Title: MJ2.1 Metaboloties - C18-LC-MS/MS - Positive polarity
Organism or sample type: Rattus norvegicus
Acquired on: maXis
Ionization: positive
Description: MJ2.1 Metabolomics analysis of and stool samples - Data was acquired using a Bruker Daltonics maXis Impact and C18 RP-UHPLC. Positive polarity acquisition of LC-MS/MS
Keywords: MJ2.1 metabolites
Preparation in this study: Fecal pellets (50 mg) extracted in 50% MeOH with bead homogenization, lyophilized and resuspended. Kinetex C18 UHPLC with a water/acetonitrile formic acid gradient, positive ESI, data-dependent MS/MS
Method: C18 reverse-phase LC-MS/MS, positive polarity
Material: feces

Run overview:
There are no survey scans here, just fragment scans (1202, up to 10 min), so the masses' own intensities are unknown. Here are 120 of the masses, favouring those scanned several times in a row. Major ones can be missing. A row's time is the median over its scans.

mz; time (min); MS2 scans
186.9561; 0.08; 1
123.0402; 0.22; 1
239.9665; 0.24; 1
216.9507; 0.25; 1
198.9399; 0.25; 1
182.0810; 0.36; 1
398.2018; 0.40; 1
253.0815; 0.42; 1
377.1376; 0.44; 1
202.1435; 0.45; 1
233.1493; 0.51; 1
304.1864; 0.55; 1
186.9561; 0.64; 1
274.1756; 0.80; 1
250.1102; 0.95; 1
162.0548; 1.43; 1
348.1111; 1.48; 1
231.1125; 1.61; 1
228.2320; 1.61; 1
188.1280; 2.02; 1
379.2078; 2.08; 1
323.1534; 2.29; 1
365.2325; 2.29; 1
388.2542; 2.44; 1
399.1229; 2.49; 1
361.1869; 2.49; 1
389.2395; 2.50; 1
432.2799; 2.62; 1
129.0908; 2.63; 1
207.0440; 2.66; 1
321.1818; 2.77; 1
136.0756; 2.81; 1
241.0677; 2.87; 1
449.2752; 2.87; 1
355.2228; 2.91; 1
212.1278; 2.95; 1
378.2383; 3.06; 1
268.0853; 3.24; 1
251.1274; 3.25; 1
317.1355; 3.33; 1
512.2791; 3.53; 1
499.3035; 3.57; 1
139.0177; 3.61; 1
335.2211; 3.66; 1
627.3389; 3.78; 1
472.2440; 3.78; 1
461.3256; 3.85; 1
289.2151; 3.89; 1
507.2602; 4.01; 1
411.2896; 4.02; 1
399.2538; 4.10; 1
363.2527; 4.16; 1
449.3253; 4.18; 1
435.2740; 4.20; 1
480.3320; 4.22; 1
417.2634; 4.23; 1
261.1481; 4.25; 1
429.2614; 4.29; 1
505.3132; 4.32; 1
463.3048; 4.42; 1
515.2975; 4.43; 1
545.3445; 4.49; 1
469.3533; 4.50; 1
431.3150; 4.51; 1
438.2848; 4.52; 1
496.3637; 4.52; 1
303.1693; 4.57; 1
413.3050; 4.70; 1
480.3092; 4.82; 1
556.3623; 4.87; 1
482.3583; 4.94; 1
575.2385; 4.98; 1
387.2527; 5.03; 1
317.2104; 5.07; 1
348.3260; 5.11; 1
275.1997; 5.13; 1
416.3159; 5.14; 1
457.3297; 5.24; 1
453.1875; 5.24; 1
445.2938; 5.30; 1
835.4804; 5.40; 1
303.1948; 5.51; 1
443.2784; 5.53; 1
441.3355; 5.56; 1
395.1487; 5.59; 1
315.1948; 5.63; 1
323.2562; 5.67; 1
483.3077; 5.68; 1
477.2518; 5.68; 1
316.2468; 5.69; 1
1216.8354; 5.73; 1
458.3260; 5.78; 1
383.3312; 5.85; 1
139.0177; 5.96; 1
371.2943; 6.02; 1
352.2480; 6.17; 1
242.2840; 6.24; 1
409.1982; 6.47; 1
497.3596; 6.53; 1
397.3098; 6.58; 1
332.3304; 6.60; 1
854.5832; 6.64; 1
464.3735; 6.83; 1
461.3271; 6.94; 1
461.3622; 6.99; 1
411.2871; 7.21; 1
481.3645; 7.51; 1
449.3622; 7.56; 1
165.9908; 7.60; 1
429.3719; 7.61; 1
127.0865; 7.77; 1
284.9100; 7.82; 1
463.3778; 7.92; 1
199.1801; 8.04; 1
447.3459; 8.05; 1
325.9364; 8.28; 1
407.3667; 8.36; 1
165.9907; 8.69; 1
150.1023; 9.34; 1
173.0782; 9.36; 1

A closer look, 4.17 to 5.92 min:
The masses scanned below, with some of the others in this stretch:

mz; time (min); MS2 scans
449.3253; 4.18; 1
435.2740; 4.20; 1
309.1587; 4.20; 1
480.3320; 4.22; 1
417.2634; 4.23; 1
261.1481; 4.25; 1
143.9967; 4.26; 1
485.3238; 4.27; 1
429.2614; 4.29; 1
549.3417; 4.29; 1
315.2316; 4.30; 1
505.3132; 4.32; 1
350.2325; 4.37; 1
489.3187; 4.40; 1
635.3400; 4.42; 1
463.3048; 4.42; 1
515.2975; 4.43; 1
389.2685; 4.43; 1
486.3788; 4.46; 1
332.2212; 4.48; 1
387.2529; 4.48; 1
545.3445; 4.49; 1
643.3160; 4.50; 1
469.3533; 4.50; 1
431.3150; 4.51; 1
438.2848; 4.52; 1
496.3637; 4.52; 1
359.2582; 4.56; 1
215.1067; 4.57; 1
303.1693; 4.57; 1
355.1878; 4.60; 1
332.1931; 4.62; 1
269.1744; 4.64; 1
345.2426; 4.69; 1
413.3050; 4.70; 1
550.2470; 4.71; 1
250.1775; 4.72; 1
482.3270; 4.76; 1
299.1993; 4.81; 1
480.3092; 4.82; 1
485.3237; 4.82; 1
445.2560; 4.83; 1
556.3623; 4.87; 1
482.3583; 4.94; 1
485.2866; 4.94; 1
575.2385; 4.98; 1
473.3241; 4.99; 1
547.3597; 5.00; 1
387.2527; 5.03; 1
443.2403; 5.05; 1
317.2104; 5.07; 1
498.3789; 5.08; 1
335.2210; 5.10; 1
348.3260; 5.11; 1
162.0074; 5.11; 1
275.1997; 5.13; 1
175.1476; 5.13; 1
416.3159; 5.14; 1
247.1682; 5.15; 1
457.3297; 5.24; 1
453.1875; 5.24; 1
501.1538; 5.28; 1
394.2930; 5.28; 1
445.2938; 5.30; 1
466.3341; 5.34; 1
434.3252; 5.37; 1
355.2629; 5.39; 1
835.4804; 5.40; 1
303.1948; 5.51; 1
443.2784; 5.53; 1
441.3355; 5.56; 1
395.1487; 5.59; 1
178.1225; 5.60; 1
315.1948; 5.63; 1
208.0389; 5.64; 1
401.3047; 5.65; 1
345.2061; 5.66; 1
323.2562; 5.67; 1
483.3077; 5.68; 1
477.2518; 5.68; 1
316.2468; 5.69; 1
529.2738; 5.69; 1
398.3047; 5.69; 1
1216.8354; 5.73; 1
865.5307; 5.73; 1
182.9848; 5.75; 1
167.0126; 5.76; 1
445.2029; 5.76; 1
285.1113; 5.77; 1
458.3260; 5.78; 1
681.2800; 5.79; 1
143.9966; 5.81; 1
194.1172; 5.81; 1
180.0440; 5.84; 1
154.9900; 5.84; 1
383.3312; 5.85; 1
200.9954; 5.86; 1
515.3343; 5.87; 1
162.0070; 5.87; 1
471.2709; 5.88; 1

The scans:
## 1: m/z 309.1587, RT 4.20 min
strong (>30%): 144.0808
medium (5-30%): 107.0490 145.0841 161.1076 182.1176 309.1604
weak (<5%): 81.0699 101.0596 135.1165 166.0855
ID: Best ion formula, uncertain: C19H21N2O2+.
Fragment ions: 309.1604: C19H21N2O2+ (precursor); 182.1176: C10H16NO2+; 161.1076: C10H13N2+; 144.0808: C10H10N+; 107.0490: C7H7O+

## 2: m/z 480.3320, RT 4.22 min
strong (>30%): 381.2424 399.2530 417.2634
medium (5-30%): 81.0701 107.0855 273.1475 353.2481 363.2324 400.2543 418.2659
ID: Ion C27H46NO6+, likely [M+NH4]+ of C27H42O6; structure open.
Fragment ions: 417.2634: C25H37O5+; 399.2530: C25H35O4+; 381.2424: C25H33O3+; 363.2324: C25H31O2+; 353.2481: C24H33O2+; 107.0855: C8H11+; 81.0701: C6H9+

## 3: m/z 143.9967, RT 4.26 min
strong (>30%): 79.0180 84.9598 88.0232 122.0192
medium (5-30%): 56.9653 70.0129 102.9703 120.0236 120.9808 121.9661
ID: Fragments with one fitting formula: 79.0180 C5H3O+.

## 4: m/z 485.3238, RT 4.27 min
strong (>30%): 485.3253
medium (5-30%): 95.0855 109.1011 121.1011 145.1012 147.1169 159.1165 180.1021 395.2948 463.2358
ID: Best ion formula, uncertain: C28H46NaO5+.
Fragment ions: 485.3253: C28H46NaO5+ (precursor); 395.2948: C27H39O2+; 159.1165: C12H15+; 147.1169: C11H15+; 145.1012: C11H13+; 121.1011: C9H13+; 109.1011: C8H13+; 95.0855: C7H11+

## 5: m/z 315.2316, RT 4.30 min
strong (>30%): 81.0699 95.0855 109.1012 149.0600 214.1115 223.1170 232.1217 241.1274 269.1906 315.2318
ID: The ion is C21H31O2+.
Fragment ions: 315.2318: C21H31O2+ (precursor); 269.1906: C19H25O+; 149.0600: C9H9O2+; 109.1012: C8H13+; 95.0855: C7H11+; 81.0699: C6H9+

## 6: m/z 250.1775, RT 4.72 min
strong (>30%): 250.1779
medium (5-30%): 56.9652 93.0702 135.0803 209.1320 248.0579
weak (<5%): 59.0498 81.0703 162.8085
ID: The ion is C13H25NNaO2+. This ion alone may not settle the call.

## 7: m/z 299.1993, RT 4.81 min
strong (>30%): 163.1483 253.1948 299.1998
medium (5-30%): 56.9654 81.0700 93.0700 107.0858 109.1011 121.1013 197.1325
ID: Mass differences fit CH2O2 to 253.1948. Fragments with one fitting formula: 163.1483 C12H19+, 121.1013 C9H13+, 109.1011 C8H13+, 107.0858 C8H11+, 93.0700 C7H9+, 81.0700 C6H9+.

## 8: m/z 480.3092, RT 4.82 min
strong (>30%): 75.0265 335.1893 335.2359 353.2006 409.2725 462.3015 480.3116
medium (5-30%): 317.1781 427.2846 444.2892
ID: Mass differences fit 2 H2O to 444.2892.

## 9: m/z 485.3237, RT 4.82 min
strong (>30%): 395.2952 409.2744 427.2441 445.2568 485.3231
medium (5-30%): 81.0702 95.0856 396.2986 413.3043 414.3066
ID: Fragments with one fitting formula: 95.0856 C7H11+, 81.0702 C6H9+.

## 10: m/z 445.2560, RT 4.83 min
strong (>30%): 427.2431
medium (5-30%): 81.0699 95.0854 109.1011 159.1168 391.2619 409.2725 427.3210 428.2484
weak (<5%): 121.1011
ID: Ion C24H38NaO6+, likely [M+Na]+ of C24H38O6; structure open.

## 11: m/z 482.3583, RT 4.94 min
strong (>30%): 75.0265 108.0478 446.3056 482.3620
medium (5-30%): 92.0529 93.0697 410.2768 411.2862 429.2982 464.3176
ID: Fragments with one fitting formula: 93.0697 C7H9+.

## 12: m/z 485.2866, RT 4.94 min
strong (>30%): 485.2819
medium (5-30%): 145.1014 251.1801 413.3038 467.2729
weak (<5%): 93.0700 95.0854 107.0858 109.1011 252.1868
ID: Fragments with one fitting formula: 145.1014 C11H13+, 109.1011 C8H13+, 107.0858 C8H11+, 95.0854 C7H11+, 93.0700 C7H9+.

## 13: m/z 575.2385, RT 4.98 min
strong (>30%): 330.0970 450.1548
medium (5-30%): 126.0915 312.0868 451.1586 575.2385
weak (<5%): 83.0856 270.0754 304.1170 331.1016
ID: Formula candidates: C24H39N4O10S+ 0.09. Fragments with one fitting formula: 126.0915 C7H12NO+.

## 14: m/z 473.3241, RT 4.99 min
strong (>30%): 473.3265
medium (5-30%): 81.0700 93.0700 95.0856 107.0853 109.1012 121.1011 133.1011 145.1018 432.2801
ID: The ion is C29H45O5+. A better scan would help confirm this.
Fragment ions: 473.3265: C29H45O5+ (precursor); 145.1018: C11H13+; 133.1011: C10H13+; 121.1011: C9H13+; 109.1012: C8H13+; 107.0853: C8H11+; 95.0856: C7H11+; 93.0700: C7H9+; 81.0700: C6H9+

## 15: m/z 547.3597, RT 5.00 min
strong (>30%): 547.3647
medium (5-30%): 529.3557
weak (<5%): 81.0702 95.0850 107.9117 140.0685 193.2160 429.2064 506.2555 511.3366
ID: Fragments with one fitting formula: 95.0850 C7H11+, 81.0702 C6H9+.

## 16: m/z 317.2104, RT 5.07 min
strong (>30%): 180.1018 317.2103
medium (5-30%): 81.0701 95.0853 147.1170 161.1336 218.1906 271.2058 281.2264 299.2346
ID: The ion is C20H29O3+.
Fragment ions: 317.2103: C20H29O3+ (precursor); 271.2058: C19H27O+; 147.1170: C11H15+; 95.0853: C7H11+; 81.0701: C6H9+

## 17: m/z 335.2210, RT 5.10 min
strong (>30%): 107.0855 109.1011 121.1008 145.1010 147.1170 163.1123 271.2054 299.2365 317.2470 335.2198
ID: Ion C20H31O4+, likely [M+H]+ of C20H30O4; structure open.
Structure candidates for C20H30O4 [M+H]+, most likely first: C=CC1(C)CC(O)C2(CCC3C(C)(C(=O)O)CCCC3(C)C2=O)C1, p=0.13; CC1(C(=O)O)CCCC2(C)C3CCC4CC3(CCC12)CC4C(=O)O, p=0.06; CC(C)C1=CC23CCC4C(C)(C(=O)O)CCCC4(C)C2CC1OO3, p=0.05; CC1C(=O)C23CCC4C(C)(C(=O)O)CCCC4(C)C2(O)CCC1C3, p=0.04; Agathic acid, C=C1CCC2C(C)(C(=O)O)CCCC2(C)C1CCC(C)=CC(=O)O, p=0.03; none of these, p=0.69
Fragment ions: 335.2198: C20H31O4+ (precursor); 271.2054: C19H27O+; 163.1123: C11H15O+; 147.1170: C11H15+; 145.1010: C11H13+; 121.1008: C9H13+; 109.1011: C8H13+; 107.0855: C8H11+

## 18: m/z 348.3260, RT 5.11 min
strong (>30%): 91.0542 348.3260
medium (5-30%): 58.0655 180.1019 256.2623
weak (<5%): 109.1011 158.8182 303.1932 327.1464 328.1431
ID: Ion C23H42NO+, likely [M]+ of C23H42NO; structure open. Likely class: Benzene and substituted derivatives.
Structure candidates for C23H42NO [M]+, most likely first: C[N+](C)(CCCCCCCCCCCCCCO)Cc1ccccc1 (in silico), p=0.18; none of these, p=0.82
Fragment ions: 348.3260: C23H42NO+ (precursor); 109.1011: C8H13+; 91.0542: C7H7+; 58.0655: C3H8N+

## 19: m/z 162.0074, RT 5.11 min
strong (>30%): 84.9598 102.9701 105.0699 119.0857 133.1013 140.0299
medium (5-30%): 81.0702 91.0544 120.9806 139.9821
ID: Reads as inorganic or metal-containing ion. A better scan would help confirm this.

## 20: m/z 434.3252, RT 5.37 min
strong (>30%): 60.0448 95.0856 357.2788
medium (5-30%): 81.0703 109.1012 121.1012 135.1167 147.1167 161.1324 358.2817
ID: Best ion formula, uncertain: C26H44NO4+.
Structure candidates, most likely first: CC(=O)OC1CCC2(C)C(=CCC3C2CCC2(C)C(C(C)CCC(=O)O)CCC32)C1 as [M+NH4]+, p=0.10; CC(=O)NC1CC2CC(O)CCC2(C)C2CCC3(C)C(C(C)CCC(=O)O)CCC3C12 as [M+H]+, p=0.04; none of these, p=0.86
Fragment ions: 357.2788: C24H37O2+; 161.1324: C12H17+; 147.1167: C11H15+; 135.1167: C10H15+; 121.1012: C9H13+; 109.1012: C8H13+; 95.0856: C7H11+; 81.0703: C6H9+; 60.0448: C2H6NO+

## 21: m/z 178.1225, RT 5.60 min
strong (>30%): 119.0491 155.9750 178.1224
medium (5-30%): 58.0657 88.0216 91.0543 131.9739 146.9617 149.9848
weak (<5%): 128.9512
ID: The ion is C11H16NO+.

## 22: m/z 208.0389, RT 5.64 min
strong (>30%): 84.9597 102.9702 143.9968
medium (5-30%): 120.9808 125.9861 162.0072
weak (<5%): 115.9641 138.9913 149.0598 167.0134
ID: Reads as calcium adduct ion (CaC7H10N3O2+).

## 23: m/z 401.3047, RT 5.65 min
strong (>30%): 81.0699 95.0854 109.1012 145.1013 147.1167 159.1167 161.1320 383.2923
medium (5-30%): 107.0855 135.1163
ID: The ion is C26H41O3+. Likely class: Steroids and steroid derivatives.
Structure candidates, most likely first: Inecalcitol, CC(CC#CC(C)(C)O)C1CCC2C(=CC=C3CC(O)CC(O)C3)CCCC21C as [M+H]+, p=0.11; Dihomoavicholic acid, CC(CCCCC(=O)O)C1C(O)CC2C3C(O)CC4CC(O)CCC4(C)C3CCC21C as [M+H-2H2O]+, p=0.06; CC(CCCCC(=O)O)C1CCC2C3C(O)C(O)C4CC(O)CCC4(C)C3CCC12C as [M+H-2H2O]+, p=0.05; none of these, p=0.78
Fragment ions: 161.1320: C12H17+; 159.1167: C12H15+; 147.1167: C11H15+; 145.1013: C11H13+; 135.1163: C10H15+; 109.1012: C8H13+; 107.0855: C8H11+; 95.0854: C7H11+; 81.0699: C6H9+

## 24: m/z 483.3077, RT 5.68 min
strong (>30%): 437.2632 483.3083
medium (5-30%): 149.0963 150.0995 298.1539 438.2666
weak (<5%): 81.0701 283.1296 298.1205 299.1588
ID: The ion is C28H44NaO5+. This ion alone may not settle the call.

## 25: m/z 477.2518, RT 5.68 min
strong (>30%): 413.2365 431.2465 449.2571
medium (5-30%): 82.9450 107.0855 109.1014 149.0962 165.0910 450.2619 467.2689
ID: Formula candidates: C25H38N2O5P+ 0.23. Mass differences fit CO to 449.2571, CH2O2 to 431.2465, CH2O2 + H2O to 413.2365. Fragments with one fitting formula: 149.0962 C10H13O+, 109.1014 C8H13+, 107.0855 C8H11+.

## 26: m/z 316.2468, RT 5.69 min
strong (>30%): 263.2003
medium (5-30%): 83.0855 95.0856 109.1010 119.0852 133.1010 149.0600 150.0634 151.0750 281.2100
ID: Best ion formula, uncertain: C17H34NO4+.
Fragment ions: 263.2003: C17H27O2+; 151.0750: C9H11O2+; 149.0600: C9H9O2+; 133.1010: C10H13+; 119.0852: C9H11+; 109.1010: C8H13+; 95.0856: C7H11+; 83.0855: C6H11+

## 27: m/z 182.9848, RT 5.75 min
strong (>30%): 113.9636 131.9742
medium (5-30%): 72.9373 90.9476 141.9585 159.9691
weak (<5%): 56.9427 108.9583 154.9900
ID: Reads as inorganic or metal-containing ion.

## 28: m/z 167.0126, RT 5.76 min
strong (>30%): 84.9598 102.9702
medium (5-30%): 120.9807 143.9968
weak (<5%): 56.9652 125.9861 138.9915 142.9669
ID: Reads as inorganic or metal-containing ion.

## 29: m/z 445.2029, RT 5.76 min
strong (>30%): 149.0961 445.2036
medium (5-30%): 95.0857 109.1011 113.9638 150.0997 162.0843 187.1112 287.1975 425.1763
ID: Fragments with one fitting formula: 149.0961 C10H13O+, 109.1011 C8H13+, 95.0857 C7H11+.

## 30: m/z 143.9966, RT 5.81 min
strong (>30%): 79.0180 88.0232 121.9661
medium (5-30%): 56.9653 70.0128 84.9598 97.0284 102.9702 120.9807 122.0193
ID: Fragments with one fitting formula: 97.0284 C5H5O2+, 79.0180 C5H3O+.

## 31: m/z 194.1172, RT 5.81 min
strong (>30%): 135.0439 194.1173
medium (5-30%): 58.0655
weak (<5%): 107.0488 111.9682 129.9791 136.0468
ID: Tentatively (4-carboxyphenyl)methyl-trimethylazanium, C[N+](C)(C)Cc1ccc(C(=O)O)cc1 (C11H16NO2, [M]+).
Structure candidates for C11H16NO2 [M]+, most likely first: (4-carboxyphenyl)methyl-trimethylazanium, C[N+](C)(C)Cc1ccc(C(=O)O)cc1, p=0.58; (3-carboxyphenyl)methyl-trimethylazanium, C[N+](C)(C)Cc1cccc(C(=O)O)c1, p=0.06; none of these, p=0.36
Fragment ions: 194.1173: C11H16NO2+ (precursor); 135.0439: C8H7O2+; 107.0488: C7H7O+; 58.0655: C3H8N+

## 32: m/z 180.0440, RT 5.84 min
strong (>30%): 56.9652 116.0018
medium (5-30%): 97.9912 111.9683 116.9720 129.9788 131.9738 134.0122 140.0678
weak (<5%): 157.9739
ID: Reads as calcium adduct ion (CaC6H10N3O+).

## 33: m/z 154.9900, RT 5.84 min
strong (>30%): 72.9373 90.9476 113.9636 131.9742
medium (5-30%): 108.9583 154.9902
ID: Reads as inorganic or metal-containing ion.

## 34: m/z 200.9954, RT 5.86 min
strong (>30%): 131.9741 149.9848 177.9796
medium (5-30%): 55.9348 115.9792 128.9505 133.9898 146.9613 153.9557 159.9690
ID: Reads as inorganic or metal-containing ion.

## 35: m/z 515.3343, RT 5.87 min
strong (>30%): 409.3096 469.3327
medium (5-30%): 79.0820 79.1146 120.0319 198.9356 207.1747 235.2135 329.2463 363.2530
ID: The ion is C29H48NaO6+. This ion alone may not settle the call.

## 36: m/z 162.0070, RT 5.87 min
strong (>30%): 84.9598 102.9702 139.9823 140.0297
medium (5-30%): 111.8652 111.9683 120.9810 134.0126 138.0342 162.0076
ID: Reads as inorganic or metal-containing ion.

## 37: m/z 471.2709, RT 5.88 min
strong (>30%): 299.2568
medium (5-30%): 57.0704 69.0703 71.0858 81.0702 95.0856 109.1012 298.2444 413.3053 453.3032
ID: The ion is C21H44O9P+.

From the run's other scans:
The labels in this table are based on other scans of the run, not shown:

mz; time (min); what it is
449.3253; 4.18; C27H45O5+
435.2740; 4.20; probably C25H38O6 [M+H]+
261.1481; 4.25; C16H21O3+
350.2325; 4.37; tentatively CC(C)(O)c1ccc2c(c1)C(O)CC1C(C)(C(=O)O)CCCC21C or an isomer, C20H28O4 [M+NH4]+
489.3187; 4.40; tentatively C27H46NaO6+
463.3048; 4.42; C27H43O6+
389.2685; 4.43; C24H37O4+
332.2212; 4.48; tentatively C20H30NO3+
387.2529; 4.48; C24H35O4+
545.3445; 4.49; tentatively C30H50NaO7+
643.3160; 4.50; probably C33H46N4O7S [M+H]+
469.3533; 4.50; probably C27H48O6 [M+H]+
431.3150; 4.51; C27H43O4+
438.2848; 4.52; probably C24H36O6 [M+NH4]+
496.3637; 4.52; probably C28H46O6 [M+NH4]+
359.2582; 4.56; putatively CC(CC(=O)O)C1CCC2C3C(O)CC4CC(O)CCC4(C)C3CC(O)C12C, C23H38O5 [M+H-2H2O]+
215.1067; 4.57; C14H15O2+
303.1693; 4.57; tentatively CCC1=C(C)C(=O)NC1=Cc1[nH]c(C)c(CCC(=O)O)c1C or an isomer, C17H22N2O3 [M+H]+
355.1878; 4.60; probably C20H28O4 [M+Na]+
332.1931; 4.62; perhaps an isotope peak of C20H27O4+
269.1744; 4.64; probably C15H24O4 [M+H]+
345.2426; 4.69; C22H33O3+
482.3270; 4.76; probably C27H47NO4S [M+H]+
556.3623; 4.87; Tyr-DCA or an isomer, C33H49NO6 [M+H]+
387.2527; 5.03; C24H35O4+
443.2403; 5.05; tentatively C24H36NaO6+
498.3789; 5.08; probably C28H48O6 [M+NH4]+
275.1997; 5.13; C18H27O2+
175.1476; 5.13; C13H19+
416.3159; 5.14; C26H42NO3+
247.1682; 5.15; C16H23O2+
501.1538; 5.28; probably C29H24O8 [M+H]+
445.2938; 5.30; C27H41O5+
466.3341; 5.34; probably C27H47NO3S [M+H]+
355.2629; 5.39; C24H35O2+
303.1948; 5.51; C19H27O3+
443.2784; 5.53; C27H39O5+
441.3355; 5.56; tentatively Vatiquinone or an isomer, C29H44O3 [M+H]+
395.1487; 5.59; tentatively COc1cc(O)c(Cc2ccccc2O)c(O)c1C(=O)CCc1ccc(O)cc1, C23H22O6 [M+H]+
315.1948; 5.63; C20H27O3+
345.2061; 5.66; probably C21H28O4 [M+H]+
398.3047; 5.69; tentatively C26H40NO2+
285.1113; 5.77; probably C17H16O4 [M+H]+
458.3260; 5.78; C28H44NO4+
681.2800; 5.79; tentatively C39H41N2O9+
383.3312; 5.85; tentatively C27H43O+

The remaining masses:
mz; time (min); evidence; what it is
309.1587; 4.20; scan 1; tentatively C19H21N2O2+
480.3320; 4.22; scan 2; probably C27H42O6 [M+NH4]+
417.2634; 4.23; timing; probably [M+H-H2O]+ of the molecule that gives 435.2740 (C25H38O6)
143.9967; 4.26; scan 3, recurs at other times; no label (perhaps background, or a peak's tail)
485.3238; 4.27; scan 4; tentatively C28H46NaO5+
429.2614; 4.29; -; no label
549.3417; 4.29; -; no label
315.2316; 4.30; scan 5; C21H31O2+
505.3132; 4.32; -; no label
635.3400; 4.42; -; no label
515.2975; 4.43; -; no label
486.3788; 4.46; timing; probably [M+NH4]+ of the molecule that gives 469.3533 (C27H48O6)
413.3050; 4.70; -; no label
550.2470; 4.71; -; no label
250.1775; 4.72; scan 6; probably C13H25NNaO2+
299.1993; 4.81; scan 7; no label
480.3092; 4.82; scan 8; no label
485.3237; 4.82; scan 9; no label
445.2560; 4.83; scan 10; probably C24H38O6 [M+Na]+
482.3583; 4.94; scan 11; no label
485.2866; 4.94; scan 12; no label
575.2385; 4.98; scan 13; no label
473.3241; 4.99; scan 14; probably C29H45O5+
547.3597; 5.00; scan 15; no label
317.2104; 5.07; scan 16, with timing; probably [M+H-H2O]+ of the molecule that gives 335.2210 (C20H30O4)
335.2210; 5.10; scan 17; probably C20H30O4 [M+H]+
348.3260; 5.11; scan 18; probably C23H42NO [M]+
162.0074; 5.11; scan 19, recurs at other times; probably an inorganic or metal-containing ion (perhaps background, or a peak's tail)
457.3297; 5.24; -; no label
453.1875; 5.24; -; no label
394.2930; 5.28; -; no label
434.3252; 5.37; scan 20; tentatively C26H44NO4+
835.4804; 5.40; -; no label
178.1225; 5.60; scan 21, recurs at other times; probably C11H16NO+ (perhaps background, or a peak's tail)
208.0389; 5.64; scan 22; probably a calcium adduct ion
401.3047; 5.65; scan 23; C26H41O3+
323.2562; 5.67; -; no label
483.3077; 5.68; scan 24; probably C28H44NaO5+
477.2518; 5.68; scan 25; no label
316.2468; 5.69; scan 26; tentatively C17H34NO4+
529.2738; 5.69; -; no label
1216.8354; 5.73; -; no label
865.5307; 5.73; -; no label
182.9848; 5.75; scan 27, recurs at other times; probably an inorganic or metal-containing ion (perhaps background, or a peak's tail)
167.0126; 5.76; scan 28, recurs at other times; probably an inorganic or metal-containing ion (perhaps background, or a peak's tail)
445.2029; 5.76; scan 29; no label
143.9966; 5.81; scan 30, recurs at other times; no label (perhaps background, or a peak's tail)
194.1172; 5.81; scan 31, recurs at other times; tentatively (4-carboxyphenyl)methyl-trimethylazanium, C11H16NO2 [M]+, usually a lab contaminant (perhaps background, or a peak's tail)
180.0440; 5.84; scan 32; probably a calcium adduct ion
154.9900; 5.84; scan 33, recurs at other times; probably an inorganic or metal-containing ion (perhaps background, or a peak's tail)
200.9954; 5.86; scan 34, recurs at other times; probably an inorganic or metal-containing ion (perhaps background, or a peak's tail)
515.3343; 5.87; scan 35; probably C29H48NaO6+
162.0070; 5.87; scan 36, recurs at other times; probably an inorganic or metal-containing ion (perhaps background, or a peak's tail)
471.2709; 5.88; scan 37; probably C21H44O9P+

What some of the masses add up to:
- At 4.20 min, 2 masses probably come from one molecule, C25H38O6: 435.2740 [M+H]+ and 417.2634 [M+H-H2O]+.
- At 4.50 min, 2 masses probably come from one molecule, C27H48O6: 469.3533 [M+H]+ and 486.3788 [M+NH4]+.
- At 5.10 min, 2 masses probably come from one molecule, C20H30O4: 335.2210 [M+H]+ and 317.2104 [M+H-H2O]+.